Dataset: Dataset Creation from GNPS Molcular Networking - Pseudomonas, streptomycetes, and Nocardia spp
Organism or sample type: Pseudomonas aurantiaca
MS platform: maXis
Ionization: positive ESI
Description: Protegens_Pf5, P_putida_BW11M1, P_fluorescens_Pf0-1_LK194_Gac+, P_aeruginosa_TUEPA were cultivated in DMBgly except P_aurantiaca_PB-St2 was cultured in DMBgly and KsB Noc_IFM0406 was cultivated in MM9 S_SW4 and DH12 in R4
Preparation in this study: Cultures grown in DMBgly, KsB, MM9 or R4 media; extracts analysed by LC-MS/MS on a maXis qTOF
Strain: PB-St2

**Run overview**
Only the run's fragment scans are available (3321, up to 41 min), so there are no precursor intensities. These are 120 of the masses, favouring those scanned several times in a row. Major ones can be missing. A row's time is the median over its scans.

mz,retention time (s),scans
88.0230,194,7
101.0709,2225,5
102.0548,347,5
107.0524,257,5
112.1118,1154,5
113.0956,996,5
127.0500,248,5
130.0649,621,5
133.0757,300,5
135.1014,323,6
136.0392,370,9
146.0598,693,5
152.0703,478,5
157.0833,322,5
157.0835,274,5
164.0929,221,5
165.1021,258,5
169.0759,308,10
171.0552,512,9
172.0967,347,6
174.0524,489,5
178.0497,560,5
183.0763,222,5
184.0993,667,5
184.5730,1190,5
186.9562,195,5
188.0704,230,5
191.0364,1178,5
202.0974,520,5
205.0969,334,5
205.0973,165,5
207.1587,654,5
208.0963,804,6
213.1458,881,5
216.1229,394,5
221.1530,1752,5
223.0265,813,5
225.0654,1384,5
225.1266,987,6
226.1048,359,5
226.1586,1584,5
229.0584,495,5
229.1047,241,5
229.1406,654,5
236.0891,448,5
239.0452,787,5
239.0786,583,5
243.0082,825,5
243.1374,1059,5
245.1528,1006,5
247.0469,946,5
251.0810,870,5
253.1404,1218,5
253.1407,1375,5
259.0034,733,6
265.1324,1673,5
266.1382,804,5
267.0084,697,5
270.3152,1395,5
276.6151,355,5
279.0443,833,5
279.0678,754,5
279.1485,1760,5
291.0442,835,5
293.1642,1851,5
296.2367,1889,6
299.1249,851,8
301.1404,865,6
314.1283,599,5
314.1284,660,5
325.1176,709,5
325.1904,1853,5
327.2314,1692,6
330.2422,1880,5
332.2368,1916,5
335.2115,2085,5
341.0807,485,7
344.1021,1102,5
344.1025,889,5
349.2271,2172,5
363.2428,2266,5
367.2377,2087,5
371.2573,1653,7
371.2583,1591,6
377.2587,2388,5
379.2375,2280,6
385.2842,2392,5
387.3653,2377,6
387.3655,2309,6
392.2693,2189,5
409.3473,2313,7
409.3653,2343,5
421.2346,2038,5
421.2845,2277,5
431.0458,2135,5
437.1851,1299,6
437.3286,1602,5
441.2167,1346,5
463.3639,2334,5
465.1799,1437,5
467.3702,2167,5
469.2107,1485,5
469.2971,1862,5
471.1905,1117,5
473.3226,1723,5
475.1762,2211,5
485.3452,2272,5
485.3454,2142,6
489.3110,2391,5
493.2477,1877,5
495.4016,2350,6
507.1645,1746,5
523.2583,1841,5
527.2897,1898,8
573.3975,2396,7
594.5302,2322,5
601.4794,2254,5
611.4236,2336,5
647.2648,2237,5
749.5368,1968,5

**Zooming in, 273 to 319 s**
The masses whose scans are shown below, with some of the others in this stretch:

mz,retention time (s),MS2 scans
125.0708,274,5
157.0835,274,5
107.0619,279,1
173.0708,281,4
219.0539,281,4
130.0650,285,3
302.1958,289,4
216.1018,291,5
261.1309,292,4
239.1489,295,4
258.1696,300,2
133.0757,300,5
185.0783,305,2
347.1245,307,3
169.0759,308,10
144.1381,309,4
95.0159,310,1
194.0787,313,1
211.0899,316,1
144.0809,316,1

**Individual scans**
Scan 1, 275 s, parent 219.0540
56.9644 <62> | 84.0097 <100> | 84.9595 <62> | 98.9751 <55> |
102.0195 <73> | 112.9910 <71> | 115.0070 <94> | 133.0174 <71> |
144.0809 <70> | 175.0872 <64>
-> Fragments with one fitting formula: 144.0809 C10H10N+, 102.0195 C3H4NO3+.

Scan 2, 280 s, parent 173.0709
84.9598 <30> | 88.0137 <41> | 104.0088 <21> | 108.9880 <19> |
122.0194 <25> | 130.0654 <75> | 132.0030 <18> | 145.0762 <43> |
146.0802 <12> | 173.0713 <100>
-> Likely formula C10H8N2O ([M+H]+, ion C10H9N2O+).

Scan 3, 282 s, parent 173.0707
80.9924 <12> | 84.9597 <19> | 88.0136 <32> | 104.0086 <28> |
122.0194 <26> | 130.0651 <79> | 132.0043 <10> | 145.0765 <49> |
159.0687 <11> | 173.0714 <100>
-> Likely formula C10H8N2O ([M+H]+, ion C10H9N2O+).

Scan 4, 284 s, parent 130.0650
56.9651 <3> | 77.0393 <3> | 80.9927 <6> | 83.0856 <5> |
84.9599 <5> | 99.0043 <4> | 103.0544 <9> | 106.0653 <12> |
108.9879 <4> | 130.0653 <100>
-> Ion formula probably C9H8N+.

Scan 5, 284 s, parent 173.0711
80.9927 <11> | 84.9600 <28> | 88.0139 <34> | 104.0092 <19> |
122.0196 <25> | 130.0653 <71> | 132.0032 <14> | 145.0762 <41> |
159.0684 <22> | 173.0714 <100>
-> Likely formula C10H8N2O ([M+H]+, ion C10H9N2O+).

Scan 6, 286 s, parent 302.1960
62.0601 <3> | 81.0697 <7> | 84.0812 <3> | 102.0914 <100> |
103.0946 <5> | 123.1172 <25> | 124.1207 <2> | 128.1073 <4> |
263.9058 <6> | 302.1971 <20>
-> [M+H]+ of C15H27NO5; a weak lead is CC1(C)CC(OC(=O)CCC(=O)O)CC(C)(C)N1CCO or something close to it.
Assigned peaks: 302.1971 = C15H28NO5+ (precursor) | 123.1172 = C9H15+ | 102.0914 = C5H12NO+ | 81.0697 = C6H9+
Chance of each structure for C15H27NO5 [M+H]+: CC1(C)CC(OC(=O)CCC(=O)O)CC(C)(C)N1CCO 49% | CC1(C)CC(O)CC(C)(C)N1CCOC(=O)CCC(=O)O 5% | CCON1C(C)(C)CC(OC(=O)CCC(=O)O)CC1(C)C 4% | CC(O)N1C(C)(C)CC(OC(=O)CCC(=O)O)CC1(C)C 3% | not listed 39%

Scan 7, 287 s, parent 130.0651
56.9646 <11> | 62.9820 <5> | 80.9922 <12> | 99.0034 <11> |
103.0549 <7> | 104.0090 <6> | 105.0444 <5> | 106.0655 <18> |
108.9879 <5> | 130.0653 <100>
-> Ion formula probably C9H8N+.

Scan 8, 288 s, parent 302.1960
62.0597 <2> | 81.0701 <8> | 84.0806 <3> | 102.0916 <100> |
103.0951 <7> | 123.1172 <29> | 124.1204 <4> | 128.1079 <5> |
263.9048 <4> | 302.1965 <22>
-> [M+H]+ of C15H27NO5; a weak lead is CC1(C)CC(OC(=O)CCC(=O)O)CC(C)(C)N1CCO or something close to it.
Assigned peaks: 302.1965 = C15H28NO5+ (precursor) | 128.1079 = C7H14NO+ | 123.1172 = C9H15+ | 102.0916 = C5H12NO+ | 81.0701 = C6H9+
Chance of each structure for C15H27NO5 [M+H]+: CC1(C)CC(OC(=O)CCC(=O)O)CC(C)(C)N1CCO 49% | CC1(C)CC(O)CC(C)(C)N1CCOC(=O)CCC(=O)O 5% | CCON1C(C)(C)CC(OC(=O)CCC(=O)O)CC1(C)C 4% | CC(O)N1C(C)(C)CC(OC(=O)CCC(=O)O)CC1(C)C 3% | not listed 39%

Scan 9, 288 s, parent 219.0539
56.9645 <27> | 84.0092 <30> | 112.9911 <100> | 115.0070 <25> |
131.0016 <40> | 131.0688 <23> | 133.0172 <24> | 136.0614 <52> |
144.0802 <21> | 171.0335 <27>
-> Fragments with one fitting formula: 84.0092 C3H2NO2+.

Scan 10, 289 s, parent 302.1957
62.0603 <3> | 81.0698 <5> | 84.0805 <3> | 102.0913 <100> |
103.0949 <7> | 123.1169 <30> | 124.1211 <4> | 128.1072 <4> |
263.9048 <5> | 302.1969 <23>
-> [M+H]+ of C15H27NO5; a weak lead is CC1(C)CC(OC(=O)CCC(=O)O)CC(C)(C)N1CCO or something close to it.
Assigned peaks: 302.1969 = C15H28NO5+ (precursor) | 123.1169 = C9H15+ | 102.0913 = C5H12NO+ | 81.0698 = C6H9+
Chance of each structure for C15H27NO5 [M+H]+: CC1(C)CC(OC(=O)CCC(=O)O)CC(C)(C)N1CCO 49% | CC1(C)CC(O)CC(C)(C)N1CCOC(=O)CCC(=O)O 5% | CCON1C(C)(C)CC(OC(=O)CCC(=O)O)CC1(C)C 4% | CC(O)N1C(C)(C)CC(OC(=O)CCC(=O)O)CC1(C)C 3% | not listed 39%

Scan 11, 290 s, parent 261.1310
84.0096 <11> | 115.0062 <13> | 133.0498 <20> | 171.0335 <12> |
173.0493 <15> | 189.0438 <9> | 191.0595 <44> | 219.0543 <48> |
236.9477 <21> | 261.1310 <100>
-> Ion formula probably C10H22NaO6+. Another ion of the same compound would help confirm this. Some main peaks are unassigned, so the spectrum may be mixed.

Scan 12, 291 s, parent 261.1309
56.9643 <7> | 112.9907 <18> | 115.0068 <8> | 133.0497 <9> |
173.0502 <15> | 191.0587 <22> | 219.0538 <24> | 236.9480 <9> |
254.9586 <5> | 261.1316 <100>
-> Ion formula probably C10H22NaO6+. Another ion of the same compound would help confirm this.

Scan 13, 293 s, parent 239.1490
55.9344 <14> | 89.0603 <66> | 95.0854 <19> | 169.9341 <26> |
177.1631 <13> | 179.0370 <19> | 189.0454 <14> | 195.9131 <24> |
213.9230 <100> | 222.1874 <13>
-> Ion formula probably C10H23O6+. A better scan would help confirm this. Some main peaks are unassigned, so the spectrum may be mixed.

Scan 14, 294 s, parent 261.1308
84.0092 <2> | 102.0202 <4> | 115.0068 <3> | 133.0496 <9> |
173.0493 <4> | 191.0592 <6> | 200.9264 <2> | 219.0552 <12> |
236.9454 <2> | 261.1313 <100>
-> Ion formula probably C10H22NaO6+. Another ion of the same compound would help confirm this.

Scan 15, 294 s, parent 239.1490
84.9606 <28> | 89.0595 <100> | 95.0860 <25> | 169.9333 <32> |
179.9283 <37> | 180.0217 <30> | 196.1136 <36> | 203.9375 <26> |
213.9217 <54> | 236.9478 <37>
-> Ion formula probably C10H23O6+. A better scan would help confirm this. Some main peaks are unassigned, so the spectrum may be mixed.

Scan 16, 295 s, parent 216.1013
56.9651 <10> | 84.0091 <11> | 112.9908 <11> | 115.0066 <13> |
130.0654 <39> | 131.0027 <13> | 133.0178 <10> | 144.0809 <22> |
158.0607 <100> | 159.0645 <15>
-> Likely formula C13H13NO2 ([M+H]+, ion C13H14NO2+).
Assigned peaks: 158.0607 = C10H8NO+ loss of C3H6O | 144.0809 = C10H10N+ loss of C3H4O2 | 130.0654 = C9H8N+ loss of C4H6O2 | 84.0091 = C3H2NO2+

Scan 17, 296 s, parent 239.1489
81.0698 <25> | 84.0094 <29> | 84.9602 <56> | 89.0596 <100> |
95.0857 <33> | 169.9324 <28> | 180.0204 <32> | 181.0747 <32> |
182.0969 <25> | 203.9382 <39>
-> Ion formula probably C10H23O6+. A better scan would help confirm this. Some main peaks are unassigned, so the spectrum may be mixed.

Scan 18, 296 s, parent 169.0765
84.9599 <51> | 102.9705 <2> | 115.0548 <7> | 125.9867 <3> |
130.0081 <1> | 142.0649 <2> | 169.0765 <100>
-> Reads as calcium adduct ion (CaC5H13N4+).

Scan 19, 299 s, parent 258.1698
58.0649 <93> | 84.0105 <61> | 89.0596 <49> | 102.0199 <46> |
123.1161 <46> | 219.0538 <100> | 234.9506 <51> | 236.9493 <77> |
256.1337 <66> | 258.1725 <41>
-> Ion formula probably C13H24NO4+. The call may need more than this one scan. Some main peaks are unassigned, so the spectrum may be mixed.

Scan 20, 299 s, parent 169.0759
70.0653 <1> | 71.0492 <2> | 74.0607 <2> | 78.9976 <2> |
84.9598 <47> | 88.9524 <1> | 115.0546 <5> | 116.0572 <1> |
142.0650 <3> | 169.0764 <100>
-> Reads as calcium adduct ion (CaC5H13N4+).

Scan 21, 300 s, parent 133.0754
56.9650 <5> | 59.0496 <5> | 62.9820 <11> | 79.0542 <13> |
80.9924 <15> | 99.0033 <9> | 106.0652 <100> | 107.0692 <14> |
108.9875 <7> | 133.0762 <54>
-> Likely formula C8H8N2 ([M+H]+, ion C8H9N2+).
Assigned peaks: 133.0762 = C8H9N2+ (precursor) | 106.0652 = C7H8N+ loss of HCN | 79.0542 = C6H7+ loss of C2H2N2
Chance of each structure for C8H8N2 [M+H]+: 1H-indol-3-amine, Nc1c[nH]c2ccccc12 13% | not listed 87%

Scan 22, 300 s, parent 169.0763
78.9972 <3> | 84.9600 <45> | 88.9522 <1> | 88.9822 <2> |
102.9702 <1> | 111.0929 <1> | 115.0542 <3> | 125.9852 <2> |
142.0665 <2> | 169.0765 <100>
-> Reads as calcium adduct ion (CaC5H13N4+).

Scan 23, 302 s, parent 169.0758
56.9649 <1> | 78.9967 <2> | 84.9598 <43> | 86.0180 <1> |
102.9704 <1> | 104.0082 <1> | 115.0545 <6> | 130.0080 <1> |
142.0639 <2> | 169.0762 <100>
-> Reads as calcium adduct ion (CaC5H13N4+).

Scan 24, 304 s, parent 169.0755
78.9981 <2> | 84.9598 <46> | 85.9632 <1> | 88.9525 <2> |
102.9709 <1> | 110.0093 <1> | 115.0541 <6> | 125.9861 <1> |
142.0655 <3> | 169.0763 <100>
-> Reads as calcium adduct ion (CaC5H13N4+).

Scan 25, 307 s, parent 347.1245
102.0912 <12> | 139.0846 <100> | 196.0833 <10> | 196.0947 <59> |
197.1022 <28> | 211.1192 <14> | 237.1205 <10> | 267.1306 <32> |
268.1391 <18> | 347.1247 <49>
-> Not annotated.

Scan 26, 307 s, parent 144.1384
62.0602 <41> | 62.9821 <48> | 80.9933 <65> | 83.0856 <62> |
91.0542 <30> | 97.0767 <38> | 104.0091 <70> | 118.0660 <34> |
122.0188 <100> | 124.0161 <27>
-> Likely formula C8H17NO ([M+H]+, ion C8H18NO+). Some main peaks are unassigned, so the spectrum may be mixed.

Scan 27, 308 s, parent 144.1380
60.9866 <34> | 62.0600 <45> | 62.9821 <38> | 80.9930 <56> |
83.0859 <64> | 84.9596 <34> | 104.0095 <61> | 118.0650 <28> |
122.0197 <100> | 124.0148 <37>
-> Likely formula C8H17NO ([M+H]+, ion C8H18NO+). Some main peaks are unassigned, so the spectrum may be mixed.

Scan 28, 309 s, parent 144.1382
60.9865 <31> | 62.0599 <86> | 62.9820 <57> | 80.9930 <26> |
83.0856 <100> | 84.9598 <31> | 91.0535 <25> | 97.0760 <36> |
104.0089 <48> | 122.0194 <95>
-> Likely formula C8H17NO ([M+H]+, ion C8H18NO+). Some main peaks are unassigned, so the spectrum may be mixed.

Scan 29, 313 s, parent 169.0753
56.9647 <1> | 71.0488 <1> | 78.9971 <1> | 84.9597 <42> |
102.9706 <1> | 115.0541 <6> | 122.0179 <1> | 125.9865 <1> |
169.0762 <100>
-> Ion formula probably C11H9N2+. May be an in-source fragment.

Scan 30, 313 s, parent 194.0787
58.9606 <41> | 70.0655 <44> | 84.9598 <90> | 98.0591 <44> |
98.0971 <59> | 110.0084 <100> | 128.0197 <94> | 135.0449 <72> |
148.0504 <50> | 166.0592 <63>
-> Fragments with one fitting formula: 98.0971 C6H12N+, 70.0655 C4H8N+. Commonly read as 70.0655 (proline immonium), though other structures fit.

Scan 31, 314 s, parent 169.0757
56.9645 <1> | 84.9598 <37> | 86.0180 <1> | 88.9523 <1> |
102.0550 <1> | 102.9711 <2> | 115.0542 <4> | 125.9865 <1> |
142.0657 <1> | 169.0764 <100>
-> Ion formula probably C11H9N2+. May be an in-source fragment.

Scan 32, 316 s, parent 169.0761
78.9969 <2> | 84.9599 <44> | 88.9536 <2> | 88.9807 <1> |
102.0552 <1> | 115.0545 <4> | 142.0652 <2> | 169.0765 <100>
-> Ion formula probably C11H9N2+. May be an in-source fragment.

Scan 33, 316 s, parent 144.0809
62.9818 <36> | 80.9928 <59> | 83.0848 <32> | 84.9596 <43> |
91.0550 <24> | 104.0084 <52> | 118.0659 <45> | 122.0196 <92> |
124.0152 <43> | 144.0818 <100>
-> Ion formula probably C10H10N+. Some main peaks are unassigned, so the spectrum may be mixed.

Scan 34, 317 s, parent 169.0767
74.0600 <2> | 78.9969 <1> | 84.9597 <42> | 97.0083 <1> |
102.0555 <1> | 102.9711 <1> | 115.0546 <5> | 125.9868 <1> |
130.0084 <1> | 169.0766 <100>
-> Ion formula probably C11H9N2+. May be an in-source fragment.

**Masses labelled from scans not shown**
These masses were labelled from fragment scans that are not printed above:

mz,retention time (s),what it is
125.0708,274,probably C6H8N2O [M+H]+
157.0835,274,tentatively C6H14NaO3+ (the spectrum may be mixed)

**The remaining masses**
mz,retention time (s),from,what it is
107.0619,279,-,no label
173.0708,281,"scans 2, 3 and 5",probably C10H8N2O [M+H]+
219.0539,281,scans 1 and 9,no label
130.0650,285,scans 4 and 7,tentatively C9H8N+
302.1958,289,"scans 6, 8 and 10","tentatively CC1(C)CC(OC(=O)CCC(=O)O)CC(C)(C)N1CCO or an isomer, C15H27NO5 [M+H]+, usually a lab contaminant"
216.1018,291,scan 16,probably C13H13NO2 [M+H]+
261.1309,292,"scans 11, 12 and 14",tentatively C10H22NaO6+ (the spectrum may be mixed)
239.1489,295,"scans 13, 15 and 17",tentatively C10H23O6+ (the spectrum may be mixed)
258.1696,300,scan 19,tentatively C13H24NO4+ (the spectrum may be mixed)
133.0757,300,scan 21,probably C8H8N2 [M+H]+
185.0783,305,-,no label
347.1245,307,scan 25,no label
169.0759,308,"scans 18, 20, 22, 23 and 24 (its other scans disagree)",probably a calcium adduct ion
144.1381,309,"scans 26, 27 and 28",probably C8H17NO [M+H]+ (the spectrum may be mixed)
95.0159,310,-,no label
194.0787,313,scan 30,no label
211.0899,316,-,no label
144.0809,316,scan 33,tentatively C10H10N+ (the spectrum may be mixed)